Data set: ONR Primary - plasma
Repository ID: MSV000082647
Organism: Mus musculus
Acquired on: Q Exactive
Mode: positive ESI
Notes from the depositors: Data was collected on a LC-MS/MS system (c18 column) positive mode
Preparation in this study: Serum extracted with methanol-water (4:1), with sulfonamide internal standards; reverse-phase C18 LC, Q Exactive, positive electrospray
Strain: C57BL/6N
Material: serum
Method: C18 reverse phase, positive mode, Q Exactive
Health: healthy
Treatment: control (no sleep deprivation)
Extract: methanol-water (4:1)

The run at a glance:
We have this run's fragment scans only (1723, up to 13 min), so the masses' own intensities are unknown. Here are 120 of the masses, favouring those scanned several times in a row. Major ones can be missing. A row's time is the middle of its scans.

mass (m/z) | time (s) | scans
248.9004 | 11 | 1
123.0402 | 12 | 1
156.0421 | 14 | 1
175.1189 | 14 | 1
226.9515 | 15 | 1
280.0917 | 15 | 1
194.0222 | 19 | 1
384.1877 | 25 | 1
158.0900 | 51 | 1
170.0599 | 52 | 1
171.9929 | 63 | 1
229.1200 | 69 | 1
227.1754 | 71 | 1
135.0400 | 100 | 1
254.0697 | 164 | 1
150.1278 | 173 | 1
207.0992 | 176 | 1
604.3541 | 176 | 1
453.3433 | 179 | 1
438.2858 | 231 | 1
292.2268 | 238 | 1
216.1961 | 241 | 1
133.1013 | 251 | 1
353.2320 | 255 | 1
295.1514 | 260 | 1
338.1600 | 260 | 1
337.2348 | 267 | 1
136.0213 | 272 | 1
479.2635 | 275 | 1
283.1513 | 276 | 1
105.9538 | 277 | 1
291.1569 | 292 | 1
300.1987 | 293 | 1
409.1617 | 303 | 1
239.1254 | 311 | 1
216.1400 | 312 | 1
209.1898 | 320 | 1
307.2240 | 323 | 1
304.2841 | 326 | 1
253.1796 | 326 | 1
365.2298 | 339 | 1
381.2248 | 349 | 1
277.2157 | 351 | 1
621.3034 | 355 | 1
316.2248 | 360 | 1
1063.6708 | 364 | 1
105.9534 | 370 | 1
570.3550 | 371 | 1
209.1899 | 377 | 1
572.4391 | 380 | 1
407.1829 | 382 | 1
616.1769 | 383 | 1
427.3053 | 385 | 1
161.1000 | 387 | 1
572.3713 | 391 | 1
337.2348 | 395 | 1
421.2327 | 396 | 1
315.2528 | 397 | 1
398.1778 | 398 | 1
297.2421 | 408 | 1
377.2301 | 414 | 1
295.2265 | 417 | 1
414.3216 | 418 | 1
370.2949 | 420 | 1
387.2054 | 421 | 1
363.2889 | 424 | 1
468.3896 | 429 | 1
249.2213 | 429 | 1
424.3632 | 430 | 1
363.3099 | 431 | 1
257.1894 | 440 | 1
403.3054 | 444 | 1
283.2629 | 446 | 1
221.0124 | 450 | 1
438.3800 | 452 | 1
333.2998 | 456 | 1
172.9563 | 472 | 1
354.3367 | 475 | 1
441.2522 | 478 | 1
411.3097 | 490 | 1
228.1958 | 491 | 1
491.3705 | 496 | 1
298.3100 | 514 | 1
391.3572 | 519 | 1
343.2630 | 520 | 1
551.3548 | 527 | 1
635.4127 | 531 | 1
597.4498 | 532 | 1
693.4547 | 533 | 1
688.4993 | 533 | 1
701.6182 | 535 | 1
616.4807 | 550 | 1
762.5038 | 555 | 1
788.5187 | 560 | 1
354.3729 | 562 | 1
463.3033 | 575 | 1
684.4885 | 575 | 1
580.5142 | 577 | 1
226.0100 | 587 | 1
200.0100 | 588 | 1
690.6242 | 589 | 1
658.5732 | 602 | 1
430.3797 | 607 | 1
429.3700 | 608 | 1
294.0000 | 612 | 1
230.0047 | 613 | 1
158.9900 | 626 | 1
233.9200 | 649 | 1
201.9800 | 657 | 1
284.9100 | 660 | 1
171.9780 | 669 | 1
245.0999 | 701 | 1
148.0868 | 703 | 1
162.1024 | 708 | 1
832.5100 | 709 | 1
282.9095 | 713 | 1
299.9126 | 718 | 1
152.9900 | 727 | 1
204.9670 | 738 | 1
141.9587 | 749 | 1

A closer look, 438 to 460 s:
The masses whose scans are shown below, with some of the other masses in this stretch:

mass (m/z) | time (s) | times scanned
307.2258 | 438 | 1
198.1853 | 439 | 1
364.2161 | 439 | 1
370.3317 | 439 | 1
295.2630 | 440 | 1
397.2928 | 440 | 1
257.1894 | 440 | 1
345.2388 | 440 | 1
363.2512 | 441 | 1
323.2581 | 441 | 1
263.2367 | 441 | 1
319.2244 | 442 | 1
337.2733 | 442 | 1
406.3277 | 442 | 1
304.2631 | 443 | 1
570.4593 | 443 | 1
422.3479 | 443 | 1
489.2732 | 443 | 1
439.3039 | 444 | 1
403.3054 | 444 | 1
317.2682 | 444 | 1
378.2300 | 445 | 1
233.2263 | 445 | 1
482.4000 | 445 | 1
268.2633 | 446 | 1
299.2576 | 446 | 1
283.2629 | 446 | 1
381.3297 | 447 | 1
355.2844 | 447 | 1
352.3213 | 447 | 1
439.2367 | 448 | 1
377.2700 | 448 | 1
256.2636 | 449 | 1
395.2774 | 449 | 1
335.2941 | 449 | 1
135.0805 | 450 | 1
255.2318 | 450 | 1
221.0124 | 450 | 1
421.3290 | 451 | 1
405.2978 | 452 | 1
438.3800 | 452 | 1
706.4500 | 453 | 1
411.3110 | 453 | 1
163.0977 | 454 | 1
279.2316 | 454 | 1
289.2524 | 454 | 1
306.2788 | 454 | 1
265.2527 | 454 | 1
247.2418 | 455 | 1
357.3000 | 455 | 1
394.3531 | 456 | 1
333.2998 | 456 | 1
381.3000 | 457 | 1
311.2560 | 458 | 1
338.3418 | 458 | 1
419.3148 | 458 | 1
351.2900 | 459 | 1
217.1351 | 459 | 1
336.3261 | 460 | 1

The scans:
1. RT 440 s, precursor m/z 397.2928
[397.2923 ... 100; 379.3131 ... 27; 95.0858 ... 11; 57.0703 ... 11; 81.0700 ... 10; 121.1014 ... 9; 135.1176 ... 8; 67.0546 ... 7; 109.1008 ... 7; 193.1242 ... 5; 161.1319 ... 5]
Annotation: Fragments with one fitting formula: 161.1319 C12H17+, 121.1014 C9H13+, 109.1008 C8H13+, 95.0858 C7H11+, 81.0700 C6H9+, 67.0546 C5H7+, 57.0703 C4H9+. Formula: undetermined. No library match.

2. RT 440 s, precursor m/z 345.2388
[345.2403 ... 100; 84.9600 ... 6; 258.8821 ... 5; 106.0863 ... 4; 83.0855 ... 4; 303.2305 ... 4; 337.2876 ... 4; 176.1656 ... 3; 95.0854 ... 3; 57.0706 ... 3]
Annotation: The ion is C20H34NaO3+. Another ion of the same compound would help confirm this.

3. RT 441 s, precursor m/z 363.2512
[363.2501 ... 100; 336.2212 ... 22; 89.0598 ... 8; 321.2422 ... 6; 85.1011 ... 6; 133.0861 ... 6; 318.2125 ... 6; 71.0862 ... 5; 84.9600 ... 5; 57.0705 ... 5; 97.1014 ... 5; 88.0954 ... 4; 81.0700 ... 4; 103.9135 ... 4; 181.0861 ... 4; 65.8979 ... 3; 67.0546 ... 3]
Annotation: Ion formula probably C20H36NaO4+. Another ion of the same compound would help confirm this.
Assigned peaks:
- 57.0705: C4H9+
- 67.0546: C5H7+
- 71.0862: C5H11+
- 81.0700: C6H9+
- 85.1011: C6H13+
- 97.1014: C7H13+
- 181.0861: C10H13O3+
- 321.2422: C20H33O3+
- 363.2501: C20H36NaO4+ precursor

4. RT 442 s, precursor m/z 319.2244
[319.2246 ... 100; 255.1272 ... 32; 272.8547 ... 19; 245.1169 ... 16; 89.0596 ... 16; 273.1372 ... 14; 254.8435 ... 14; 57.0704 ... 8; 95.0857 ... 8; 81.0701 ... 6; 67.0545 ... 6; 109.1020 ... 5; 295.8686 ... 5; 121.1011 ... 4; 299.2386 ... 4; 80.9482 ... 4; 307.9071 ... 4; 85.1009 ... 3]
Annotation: Ion formula probably C18H32NaO3+. Another ion of the same compound would help confirm this.

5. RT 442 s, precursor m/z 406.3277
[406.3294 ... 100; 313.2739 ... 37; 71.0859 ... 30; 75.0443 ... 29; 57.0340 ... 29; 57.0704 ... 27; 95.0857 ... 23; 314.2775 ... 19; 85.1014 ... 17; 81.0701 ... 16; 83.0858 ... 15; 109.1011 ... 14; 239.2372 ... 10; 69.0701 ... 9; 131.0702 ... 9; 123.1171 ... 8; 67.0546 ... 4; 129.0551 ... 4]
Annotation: Fragments with one fitting formula: 131.0702 C6H11O3+, 129.0551 C6H9O3+, 123.1171 C9H15+, 109.1011 C8H13+, 95.0857 C7H11+, 85.1014 C6H13+, 83.0858 C6H11+, 81.0701 C6H9+, 75.0443 C3H7O2+, 71.0859 C5H11+, 69.0701 C5H9+, 67.0546 C5H7+, 57.0704 C4H9+, 57.0340 C3H5O+. Formula candidates: C20H44N3O5+, score 0.37. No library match.

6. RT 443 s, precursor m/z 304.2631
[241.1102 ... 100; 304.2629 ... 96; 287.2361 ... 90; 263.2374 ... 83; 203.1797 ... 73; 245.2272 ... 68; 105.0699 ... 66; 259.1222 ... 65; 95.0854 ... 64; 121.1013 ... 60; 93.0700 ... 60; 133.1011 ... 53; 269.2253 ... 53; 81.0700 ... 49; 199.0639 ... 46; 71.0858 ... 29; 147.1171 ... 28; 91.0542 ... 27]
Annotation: Ion formula probably C20H34NO+.
Assigned peaks:
- 71.0858: C5H11+
- 81.0700: C6H9+
- 91.0542: C7H7+
- 93.0700: C7H9+
- 95.0854: C7H11+
- 105.0699: C8H9+
- 121.1013: C9H13+
- 133.1011: C10H13+
- 147.1171: C11H15+
- 203.1797: C15H23+
- 245.2272: C18H29+
- 263.2374: C18H31O+
- 287.2361: C20H31O+
- 304.2629: C20H34NO+ precursor

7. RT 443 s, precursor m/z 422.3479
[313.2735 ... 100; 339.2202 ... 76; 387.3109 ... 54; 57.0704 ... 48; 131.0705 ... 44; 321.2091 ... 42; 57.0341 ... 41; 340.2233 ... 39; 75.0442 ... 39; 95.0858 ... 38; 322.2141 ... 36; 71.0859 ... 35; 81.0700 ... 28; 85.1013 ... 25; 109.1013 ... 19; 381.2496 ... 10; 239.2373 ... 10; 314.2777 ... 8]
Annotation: Tentatively [3-(2,3-dihydroxypropoxy)-2-hydroxypropyl] hexadecanoate, CCCCCCCCCCCCCCCC(=O)OCC(O)COCC(O)CO or a related isomer (C22H44O6, [M+NH4]+). Likely class: Glycerolipids.
Possible structures for C22H44O6 [M+NH4]+ (probability):
- [3-(2,3-dihydroxypropoxy)-2-hydroxypropyl] hexadecanoate, CCCCCCCCCCCCCCCC(=O)OCC(O)COCC(O)CO (35%)
- [2-(2,3-dihydroxypropoxy)-3-hydroxypropyl] hexadecanoate, CCCCCCCCCCCCCCCC(=O)OCC(CO)OCC(O)CO (8%)
- none of these (57%)
Assigned peaks:
- 57.0341: C3H5O+
- 57.0704: C4H9+
- 71.0859: C5H11+
- 75.0442: C3H7O2+
- 81.0700: C6H9+
- 85.1013: C6H13+
- 95.0858: C7H11+
- 109.1013: C8H13+
- 131.0705: C6H11O3+
- 313.2735: C19H37O3+
- 387.3109: C22H43O5+

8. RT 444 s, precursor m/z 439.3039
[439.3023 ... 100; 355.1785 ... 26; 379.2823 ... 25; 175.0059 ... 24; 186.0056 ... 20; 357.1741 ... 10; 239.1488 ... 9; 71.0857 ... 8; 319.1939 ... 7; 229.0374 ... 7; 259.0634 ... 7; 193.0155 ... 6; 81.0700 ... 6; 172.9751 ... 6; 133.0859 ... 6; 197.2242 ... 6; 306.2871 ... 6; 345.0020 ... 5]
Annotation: Likely formula C23H44O6 ([M+Na]+, ion C23H44NaO6+).

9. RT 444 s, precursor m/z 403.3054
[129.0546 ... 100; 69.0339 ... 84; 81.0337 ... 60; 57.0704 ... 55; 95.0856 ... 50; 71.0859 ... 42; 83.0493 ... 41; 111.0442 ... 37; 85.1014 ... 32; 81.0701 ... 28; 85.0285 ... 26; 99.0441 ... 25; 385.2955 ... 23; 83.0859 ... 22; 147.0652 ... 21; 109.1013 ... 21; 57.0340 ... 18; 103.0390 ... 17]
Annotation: Tentatively Span 40, CCCCCCCCCCCCCCCC(=O)OCC(O)C1OCC(O)C1O or a related isomer (C22H42O6, [M+H]+). Likely class: Fatty Acyls.
Assigned peaks:
- 57.0340: C3H5O+
- 57.0704: C4H9+
- 69.0339: C4H5O+
- 71.0859: C5H11+
- 81.0337: C5H5O+
- 81.0701: C6H9+
- 83.0493: C5H7O+
- 83.0859: C6H11+
- 85.0285: C4H5O2+
- 85.1014: C6H13+
- 95.0856: C7H11+
- 99.0441: C5H7O2+
- 103.0390: C4H7O3+
- 109.1013: C8H13+
- 111.0442: C6H7O2+
- 129.0546: C6H9O3+
- 147.0652: C6H11O4+
- 385.2955: C22H41O5+

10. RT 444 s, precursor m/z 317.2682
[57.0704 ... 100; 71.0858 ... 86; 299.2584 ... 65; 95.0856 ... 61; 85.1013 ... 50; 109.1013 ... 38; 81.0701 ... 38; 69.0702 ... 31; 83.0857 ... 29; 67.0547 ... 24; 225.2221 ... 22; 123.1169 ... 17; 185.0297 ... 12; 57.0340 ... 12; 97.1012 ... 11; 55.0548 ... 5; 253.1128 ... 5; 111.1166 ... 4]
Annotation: Tentatively the lipid MG 15:0 (C18H36O4, [M+H]+).
Assigned peaks:
- 55.0548: C4H7+
- 57.0340: C3H5O+
- 57.0704: C4H9+
- 67.0547: C5H7+
- 69.0702: C5H9+
- 71.0858: C5H11+
- 81.0701: C6H9+
- 83.0857: C6H11+
- 85.1013: C6H13+
- 95.0856: C7H11+
- 97.1012: C7H13+
- 109.1013: C8H13+
- 111.1166: C8H15+
- 123.1169: C9H15+
- 225.2221: C15H29O+
- 299.2584: C18H35O3+

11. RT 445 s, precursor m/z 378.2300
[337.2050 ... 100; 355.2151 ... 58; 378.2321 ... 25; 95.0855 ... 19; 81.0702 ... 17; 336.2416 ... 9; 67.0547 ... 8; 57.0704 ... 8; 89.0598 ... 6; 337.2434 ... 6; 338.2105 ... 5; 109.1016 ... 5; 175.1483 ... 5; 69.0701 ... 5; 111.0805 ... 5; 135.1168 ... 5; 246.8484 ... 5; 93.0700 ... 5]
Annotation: Fragments with one fitting formula: 109.1016 C8H13+, 95.0855 C7H11+, 89.0598 C4H9O2+, 81.0702 C6H9+, 69.0701 C5H9+, 67.0547 C5H7+, 57.0704 C4H9+. Formula: undetermined. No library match.

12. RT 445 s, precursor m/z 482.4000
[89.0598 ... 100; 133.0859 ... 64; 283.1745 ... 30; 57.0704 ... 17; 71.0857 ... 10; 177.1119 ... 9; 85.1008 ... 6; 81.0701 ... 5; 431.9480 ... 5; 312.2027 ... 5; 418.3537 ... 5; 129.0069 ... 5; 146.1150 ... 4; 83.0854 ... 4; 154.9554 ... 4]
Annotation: Fragments with one fitting formula: 133.0859 C6H13O3+, 89.0598 C4H9O2+, 85.1008 C6H13+, 81.0701 C6H9+, 71.0857 C5H11+, 57.0704 C4H9+. Often a marker: 133.0859 (polyethylene glycol unit), 89.0598 (polyethylene glycol unit); isomers are possible. Formula: undetermined. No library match.

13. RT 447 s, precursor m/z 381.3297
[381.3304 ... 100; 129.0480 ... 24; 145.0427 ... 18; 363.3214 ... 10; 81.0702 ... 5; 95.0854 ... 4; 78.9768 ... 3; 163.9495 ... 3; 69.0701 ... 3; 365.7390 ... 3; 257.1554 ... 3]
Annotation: Fragments with one fitting formula: 95.0854 C7H11+, 81.0702 C6H9+, 69.0701 C5H9+. Formula: undetermined. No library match.

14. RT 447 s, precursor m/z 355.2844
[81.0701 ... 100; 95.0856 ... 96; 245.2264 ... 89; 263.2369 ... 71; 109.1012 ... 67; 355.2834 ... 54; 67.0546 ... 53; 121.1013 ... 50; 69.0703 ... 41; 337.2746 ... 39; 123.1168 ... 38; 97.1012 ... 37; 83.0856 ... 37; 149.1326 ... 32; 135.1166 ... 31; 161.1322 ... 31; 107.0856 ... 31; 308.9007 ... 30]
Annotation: Likely formula C21H38O4 ([M+H]+, ion C21H39O4+).
Assigned peaks:
- 67.0546: C5H7+
- 69.0703: C5H9+
- 81.0701: C6H9+
- 83.0856: C6H11+
- 95.0856: C7H11+
- 97.1012: C7H13+
- 107.0856: C8H11+
- 109.1012: C8H13+
- 121.1013: C9H13+
- 123.1168: C9H15+
- 135.1166: C10H15+
- 149.1326: C11H17+
- 161.1322: C12H17+
- 245.2264: C18H29+
- 263.2369: C18H31O+
- 337.2746: C21H37O3+
- 355.2834: C21H39O4+ precursor

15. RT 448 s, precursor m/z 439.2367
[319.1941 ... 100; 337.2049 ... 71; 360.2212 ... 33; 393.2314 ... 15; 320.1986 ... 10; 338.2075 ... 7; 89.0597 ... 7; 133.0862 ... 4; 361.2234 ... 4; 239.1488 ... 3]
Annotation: Neutral losses: CH2O2 to 393.2314. Fragments with one fitting formula: 89.0597 C4H9O2+. Formula candidates: C21H35N4O4S+, score 0.31. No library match.

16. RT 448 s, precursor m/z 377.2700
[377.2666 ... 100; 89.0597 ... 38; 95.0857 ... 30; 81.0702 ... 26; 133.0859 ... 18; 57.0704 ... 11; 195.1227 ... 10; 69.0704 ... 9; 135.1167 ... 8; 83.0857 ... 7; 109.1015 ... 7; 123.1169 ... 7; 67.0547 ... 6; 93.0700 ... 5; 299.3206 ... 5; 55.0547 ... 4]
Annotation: Fragments with one fitting formula: 135.1167 C10H15+, 133.0859 C6H13O3+, 123.1169 C9H15+, 109.1015 C8H13+, 95.0857 C7H11+, 93.0700 C7H9+, 89.0597 C4H9O2+, 83.0857 C6H11+, 81.0702 C6H9+, 69.0704 C5H9+, 67.0547 C5H7+, 57.0704 C4H9+, 55.0547 C4H7+. Often a marker: 133.0859 (polyethylene glycol unit), 89.0597 (polyethylene glycol unit); isomers are possible. Formula: undetermined. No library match.

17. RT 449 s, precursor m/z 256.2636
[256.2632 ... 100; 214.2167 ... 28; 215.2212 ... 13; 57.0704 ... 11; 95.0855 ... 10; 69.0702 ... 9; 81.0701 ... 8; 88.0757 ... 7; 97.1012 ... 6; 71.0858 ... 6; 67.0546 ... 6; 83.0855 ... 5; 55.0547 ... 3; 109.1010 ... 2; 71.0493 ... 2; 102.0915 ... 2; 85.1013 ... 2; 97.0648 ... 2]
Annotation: Tentatively amylamine-C11:0, CCCCCCCCCCC(=O)NCCCCC or a related isomer (C16H33NO, [M+H]+). Likely class: Fatty Acyls.
Assigned peaks:
- 55.0547: C4H7+
- 57.0704: C4H9+
- 67.0546: C5H7+
- 69.0702: C5H9+
- 71.0493: C4H7O+
- 71.0858: C5H11+
- 81.0701: C6H9+
- 83.0855: C6H11+
- 85.1013: C6H13+
- 88.0757: C4H10NO+
- 95.0855: C7H11+
- 97.0648: C6H9O+
- 97.1012: C7H13+
- 102.0915: C5H12NO+
- 109.1010: C8H13+
- 214.2167: C13H28NO+
- 256.2632: C16H34NO+ precursor

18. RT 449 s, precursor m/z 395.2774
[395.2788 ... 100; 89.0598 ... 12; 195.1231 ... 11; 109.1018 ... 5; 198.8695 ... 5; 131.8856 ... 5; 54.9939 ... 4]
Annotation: Ion formula probably C23H39O5+. This scan alone may not settle the call.
Assigned peaks:
- 109.1018: C8H13+
- 195.1231: C8H19O5+
- 395.2788: C23H39O5+ precursor

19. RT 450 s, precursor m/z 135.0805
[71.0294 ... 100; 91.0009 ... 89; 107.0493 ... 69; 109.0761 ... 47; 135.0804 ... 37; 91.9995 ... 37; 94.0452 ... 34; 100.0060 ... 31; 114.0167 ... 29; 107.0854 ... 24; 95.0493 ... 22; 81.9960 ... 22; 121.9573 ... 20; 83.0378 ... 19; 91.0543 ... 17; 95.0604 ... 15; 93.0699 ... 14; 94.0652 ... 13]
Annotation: The ion is C9H11O+. Much of the strong signal is not assigned to this ion.

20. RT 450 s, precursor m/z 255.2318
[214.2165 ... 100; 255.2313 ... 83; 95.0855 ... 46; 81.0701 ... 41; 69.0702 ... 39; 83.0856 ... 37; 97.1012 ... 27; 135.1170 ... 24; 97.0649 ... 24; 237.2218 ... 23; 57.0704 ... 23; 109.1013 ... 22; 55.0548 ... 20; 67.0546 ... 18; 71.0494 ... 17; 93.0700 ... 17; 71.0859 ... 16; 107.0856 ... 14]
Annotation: The ion is C16H31O2+. Likely class: Fatty Acyls.
Assigned peaks:
- 55.0548: C4H7+
- 57.0704: C4H9+
- 67.0546: C5H7+
- 69.0702: C5H9+
- 71.0494: C4H7O+
- 71.0859: C5H11+
- 81.0701: C6H9+
- 83.0856: C6H11+
- 93.0700: C7H9+
- 95.0855: C7H11+
- 97.0649: C6H9O+
- 97.1012: C7H13+
- 107.0856: C8H11+
- 109.1013: C8H13+
- 135.1170: C10H15+
- 237.2218: C16H29O+
- 255.2313: C16H31O2+ precursor

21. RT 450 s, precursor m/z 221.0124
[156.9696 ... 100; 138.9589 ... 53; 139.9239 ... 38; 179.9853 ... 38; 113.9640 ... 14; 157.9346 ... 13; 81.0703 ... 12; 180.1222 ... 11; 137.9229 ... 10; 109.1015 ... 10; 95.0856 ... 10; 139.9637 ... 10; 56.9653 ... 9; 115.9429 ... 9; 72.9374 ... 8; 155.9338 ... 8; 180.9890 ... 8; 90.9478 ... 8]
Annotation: Reads as inorganic or metal-containing ion.

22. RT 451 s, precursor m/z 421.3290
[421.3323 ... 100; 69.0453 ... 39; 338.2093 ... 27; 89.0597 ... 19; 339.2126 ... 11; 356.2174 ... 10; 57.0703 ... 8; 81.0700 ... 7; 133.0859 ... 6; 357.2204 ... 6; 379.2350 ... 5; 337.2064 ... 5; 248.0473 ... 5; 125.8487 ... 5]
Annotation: Fragments with one fitting formula: 133.0859 C6H13O3+, 89.0597 C4H9O2+, 81.0700 C6H9+, 69.0453 C3H5N2+, 57.0703 C4H9+. Often a marker: 133.0859 (polyethylene glycol unit), 89.0597 (polyethylene glycol unit); isomers are possible. Formula: undetermined. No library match.

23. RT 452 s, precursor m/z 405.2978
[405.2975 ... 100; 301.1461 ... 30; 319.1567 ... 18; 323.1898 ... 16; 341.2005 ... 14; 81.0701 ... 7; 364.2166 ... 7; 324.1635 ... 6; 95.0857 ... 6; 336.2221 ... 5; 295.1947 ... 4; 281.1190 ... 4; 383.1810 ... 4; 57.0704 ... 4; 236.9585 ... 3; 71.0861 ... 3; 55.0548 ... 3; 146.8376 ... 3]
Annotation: Fragments with one fitting formula: 95.0857 C7H11+, 81.0701 C6H9+, 71.0861 C5H11+, 57.0704 C4H9+, 55.0548 C4H7+. Formula: undetermined. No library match.

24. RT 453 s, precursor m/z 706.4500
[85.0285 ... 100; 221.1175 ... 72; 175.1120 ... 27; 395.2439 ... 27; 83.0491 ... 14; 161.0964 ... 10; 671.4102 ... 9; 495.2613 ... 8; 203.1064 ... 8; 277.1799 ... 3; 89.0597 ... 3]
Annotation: Ion formula probably C39H64NO10+.
Assigned peaks:
- 83.0491: C5H7O+
- 85.0285: C4H5O2+
- 161.0964: C11H13O+
- 175.1120: C12H15O+
- 203.1064: C13H15O2+
- 221.1175: C13H17O3+
- 395.2439: C22H35O6+

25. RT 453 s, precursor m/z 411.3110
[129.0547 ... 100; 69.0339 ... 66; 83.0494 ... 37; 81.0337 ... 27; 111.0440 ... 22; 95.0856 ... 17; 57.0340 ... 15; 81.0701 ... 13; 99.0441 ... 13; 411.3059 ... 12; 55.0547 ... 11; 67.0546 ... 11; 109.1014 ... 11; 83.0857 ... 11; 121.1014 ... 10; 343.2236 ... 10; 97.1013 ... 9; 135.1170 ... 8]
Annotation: Tentatively Sorbitan monooleate, CCCCCCCCC=CCCCCCCCC(=O)OCC(O)C1OCC(O)C1O or a related isomer (C24H44O6, [M+H-H2O]+).
Possible structures (probability):
- Sorbitan monooleate, CCCCCCCCC=CCCCCCCCC(=O)OCC(O)C1OCC(O)C1O as [M+H-H2O]+ (42%)
- CCCCCCCCC=CCCCCCCCC(=O)OC1COC2C(O)COC12 as [M+H]+ (22%)
- CCCCCCCCC=CCCCCCCCC(=O)OC(CO)C1OCC(O)C1O as [M+H-H2O]+ (5%)
- none of these (31%)
Assigned peaks:
- 55.0547: C4H7+
- 57.0340: C3H5O+
- 67.0546: C5H7+
- 69.0339: C4H5O+
- 81.0337: C5H5O+
- 81.0701: C6H9+
- 83.0494: C5H7O+
- 83.0857: C6H11+
- 95.0856: C7H11+
- 97.1013: C7H13+
- 99.0441: C5H7O2+
- 109.1014: C8H13+
- 111.0440: C6H7O2+
- 121.1014: C9H13+
- 129.0547: C6H9O3+
- 135.1170: C10H15+
- 411.3059: C24H43O5+ precursor

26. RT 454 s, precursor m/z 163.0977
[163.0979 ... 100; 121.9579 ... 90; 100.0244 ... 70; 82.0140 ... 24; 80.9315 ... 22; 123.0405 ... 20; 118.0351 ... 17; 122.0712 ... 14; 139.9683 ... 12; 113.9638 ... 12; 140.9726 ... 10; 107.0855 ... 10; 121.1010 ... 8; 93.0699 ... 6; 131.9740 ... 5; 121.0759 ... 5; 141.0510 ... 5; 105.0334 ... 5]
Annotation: Ion formula probably C8H11N4+. This spectrum alone may not be enough to confirm it. Much of the strong signal is not assigned to this ion.

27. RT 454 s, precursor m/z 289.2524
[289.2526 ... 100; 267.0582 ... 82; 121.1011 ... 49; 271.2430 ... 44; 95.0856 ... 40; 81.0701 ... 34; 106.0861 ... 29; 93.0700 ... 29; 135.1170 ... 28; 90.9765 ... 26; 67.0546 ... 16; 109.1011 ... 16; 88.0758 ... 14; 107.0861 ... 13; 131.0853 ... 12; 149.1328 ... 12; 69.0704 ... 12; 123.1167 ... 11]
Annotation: The ion is C20H33O+. Likely class: Fatty Acyls.
Assigned peaks:
- 67.0546: C5H7+
- 69.0704: C5H9+
- 81.0701: C6H9+
- 93.0700: C7H9+
- 95.0856: C7H11+
- 107.0861: C8H11+
- 109.1011: C8H13+
- 121.1011: C9H13+
- 123.1167: C9H15+
- 131.0853: C10H11+
- 135.1170: C10H15+
- 149.1328: C11H17+
- 271.2430: C20H31+
- 289.2526: C20H33O+ precursor

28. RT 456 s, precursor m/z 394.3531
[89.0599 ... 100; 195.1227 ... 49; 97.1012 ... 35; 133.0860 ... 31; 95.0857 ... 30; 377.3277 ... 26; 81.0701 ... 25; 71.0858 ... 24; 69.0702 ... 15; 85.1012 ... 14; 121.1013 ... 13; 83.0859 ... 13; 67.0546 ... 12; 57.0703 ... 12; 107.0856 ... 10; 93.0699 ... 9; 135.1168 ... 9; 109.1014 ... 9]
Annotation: Likely formula C21H44O5 ([M+NH4]+, ion C21H48NO5+). Likely class: Organooxygen compounds. This scan alone may not settle the call.
Possible structures for C21H44O5 [M+NH4]+ (probability):
- 2-[2-[2-(2-tridecoxyethoxy)ethoxy]ethoxy]ethanol, CCCCCCCCCCCCCOCCOCCOCCOCCO (10%)
- none of these (90%)
Assigned peaks:
- 57.0703: C4H9+
- 67.0546: C5H7+
- 69.0702: C5H9+
- 71.0858: C5H11+
- 81.0701: C6H9+
- 83.0859: C6H11+
- 85.1012: C6H13+
- 93.0699: C7H9+
- 95.0857: C7H11+
- 97.1012: C7H13+
- 107.0856: C8H11+
- 109.1014: C8H13+
- 121.1013: C9H13+
- 135.1168: C10H15+
- 195.1227: C8H19O5+
- 377.3277: C21H45O5+

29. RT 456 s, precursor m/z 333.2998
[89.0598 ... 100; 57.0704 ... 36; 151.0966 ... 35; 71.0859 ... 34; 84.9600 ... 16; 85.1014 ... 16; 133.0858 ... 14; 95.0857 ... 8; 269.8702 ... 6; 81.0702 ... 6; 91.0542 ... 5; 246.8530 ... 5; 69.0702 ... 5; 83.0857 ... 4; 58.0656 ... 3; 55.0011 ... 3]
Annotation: Tentatively 2-[2-(2-tridecoxyethoxy)ethoxy]ethanol, CCCCCCCCCCCCCOCCOCCOCCO or a related isomer (C19H40O4, [M+H]+). Likely class: Organooxygen compounds.
Assigned peaks:
- 57.0704: C4H9+
- 69.0702: C5H9+
- 71.0859: C5H11+
- 81.0702: C6H9+
- 85.1014: C6H13+
- 91.0542: C7H7+
- 95.0857: C7H11+
- 151.0966: C6H15O4+

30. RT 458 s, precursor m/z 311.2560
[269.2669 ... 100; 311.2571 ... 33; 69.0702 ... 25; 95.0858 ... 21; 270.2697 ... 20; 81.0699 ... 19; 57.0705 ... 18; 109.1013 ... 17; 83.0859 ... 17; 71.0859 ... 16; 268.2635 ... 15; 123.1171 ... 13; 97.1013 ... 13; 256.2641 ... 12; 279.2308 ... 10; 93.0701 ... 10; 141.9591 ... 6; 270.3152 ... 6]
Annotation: Neutral losses: CH4O to 279.2308. Fragments with one fitting formula: 109.1013 C8H13+, 97.1013 C7H13+, 95.0858 C7H11+, 93.0701 C7H9+, 83.0859 C6H11+, 81.0699 C6H9+, 71.0859 C5H11+, 69.0702 C5H9+, 57.0705 C4H9+. Formula: undetermined. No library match.

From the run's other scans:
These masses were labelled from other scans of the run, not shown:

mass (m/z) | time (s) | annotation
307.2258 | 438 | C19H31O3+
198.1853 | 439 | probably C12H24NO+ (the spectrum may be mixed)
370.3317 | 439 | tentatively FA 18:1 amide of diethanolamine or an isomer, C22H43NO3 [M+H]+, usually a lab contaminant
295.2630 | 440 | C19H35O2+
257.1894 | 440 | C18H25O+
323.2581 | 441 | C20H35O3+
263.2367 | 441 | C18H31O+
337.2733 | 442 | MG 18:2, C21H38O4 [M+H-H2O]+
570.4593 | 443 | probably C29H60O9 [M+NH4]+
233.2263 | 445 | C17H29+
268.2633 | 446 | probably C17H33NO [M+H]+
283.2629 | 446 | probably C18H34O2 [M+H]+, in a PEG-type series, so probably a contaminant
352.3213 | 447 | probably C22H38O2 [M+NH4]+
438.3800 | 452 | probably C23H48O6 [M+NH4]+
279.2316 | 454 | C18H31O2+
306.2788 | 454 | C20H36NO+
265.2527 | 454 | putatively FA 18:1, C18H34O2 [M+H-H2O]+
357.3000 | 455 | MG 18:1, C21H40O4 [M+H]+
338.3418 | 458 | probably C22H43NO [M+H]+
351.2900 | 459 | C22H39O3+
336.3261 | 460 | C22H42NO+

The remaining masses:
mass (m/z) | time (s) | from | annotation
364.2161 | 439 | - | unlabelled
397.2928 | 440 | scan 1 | unlabelled
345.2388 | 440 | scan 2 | probably C20H34NaO3+
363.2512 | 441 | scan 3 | tentatively C20H36NaO4+
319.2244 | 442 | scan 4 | tentatively C18H32NaO3+
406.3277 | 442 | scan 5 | unlabelled
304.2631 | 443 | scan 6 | tentatively C20H34NO+
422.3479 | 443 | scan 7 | tentatively [3-(2,3-dihydroxypropoxy)-2-hydroxypropyl] hexadecanoate or an isomer, C22H44O6 [M+NH4]+, usually a lab contaminant
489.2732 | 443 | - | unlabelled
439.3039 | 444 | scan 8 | probably C23H44O6 [M+Na]+
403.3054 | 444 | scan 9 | tentatively Span 40 or an isomer, C22H42O6 [M+H]+, usually a lab contaminant
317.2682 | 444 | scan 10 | tentatively MG 15:0, C18H36O4 [M+H]+
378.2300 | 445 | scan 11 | unlabelled
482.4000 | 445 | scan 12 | unlabelled
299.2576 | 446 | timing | probably [M+H-H2O]+ of the molecule that gives 317.2682 (tentatively MG 15:0)
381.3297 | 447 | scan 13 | unlabelled
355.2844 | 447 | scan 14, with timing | probably [M+H]+ of the molecule that gives 337.2733 (MG 18:2)
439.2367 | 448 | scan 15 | unlabelled
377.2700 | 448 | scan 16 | unlabelled
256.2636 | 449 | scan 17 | tentatively amylamine-C11:0 or an isomer, C16H33NO [M+H]+
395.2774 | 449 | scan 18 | tentatively C23H39O5+
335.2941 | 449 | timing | probably [M+H]+ of the molecule that gives 352.3213 (C22H38O2)
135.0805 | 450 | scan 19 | probably C9H11O+ (the spectrum may be mixed)
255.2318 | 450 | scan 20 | C16H31O2+, in a PEG-type series, so probably a contaminant
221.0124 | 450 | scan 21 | probably an inorganic or metal-containing ion
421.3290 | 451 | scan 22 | unlabelled
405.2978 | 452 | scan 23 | unlabelled
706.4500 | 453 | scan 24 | tentatively C39H64NO10+
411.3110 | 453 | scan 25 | tentatively Sorbitan monooleate or an isomer, C24H44O6 [M+H-H2O]+, usually a lab contaminant
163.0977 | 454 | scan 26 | tentatively C8H11N4+ (the spectrum may be mixed)
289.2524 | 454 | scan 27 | C20H33O+
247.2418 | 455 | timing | probably [M+H-2H2O]+ of the molecule that gives 265.2527 (putatively FA 18:1)
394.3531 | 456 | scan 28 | probably C21H44O5 [M+NH4]+
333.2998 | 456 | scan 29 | tentatively 2-[2-(2-tridecoxyethoxy)ethoxy]ethanol or an isomer, C19H40O4 [M+H]+, usually a lab contaminant
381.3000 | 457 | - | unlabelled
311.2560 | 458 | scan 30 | unlabelled
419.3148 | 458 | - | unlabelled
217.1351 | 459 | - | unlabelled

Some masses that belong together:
- At 442 s, 2 masses probably come from one molecule, MG 18:2 (C21H38O4): 337.2733 [M+H-H2O]+ and 355.2844 [M+H]+.
- At 444 s, 2 masses probably come from one molecule, tentatively MG 15:0 (C18H36O4): 317.2682 [M+H]+ and 299.2576 [M+H-H2O]+.
- At 447 s, 2 masses probably come from one molecule, C22H38O2: 352.3213 [M+NH4]+ and 335.2941 [M+H]+.
- At 454 s, 2 masses probably come from one molecule, putatively FA 18:1 (C18H34O2): 265.2527 [M+H-H2O]+ and 247.2418 [M+H-2H2O]+.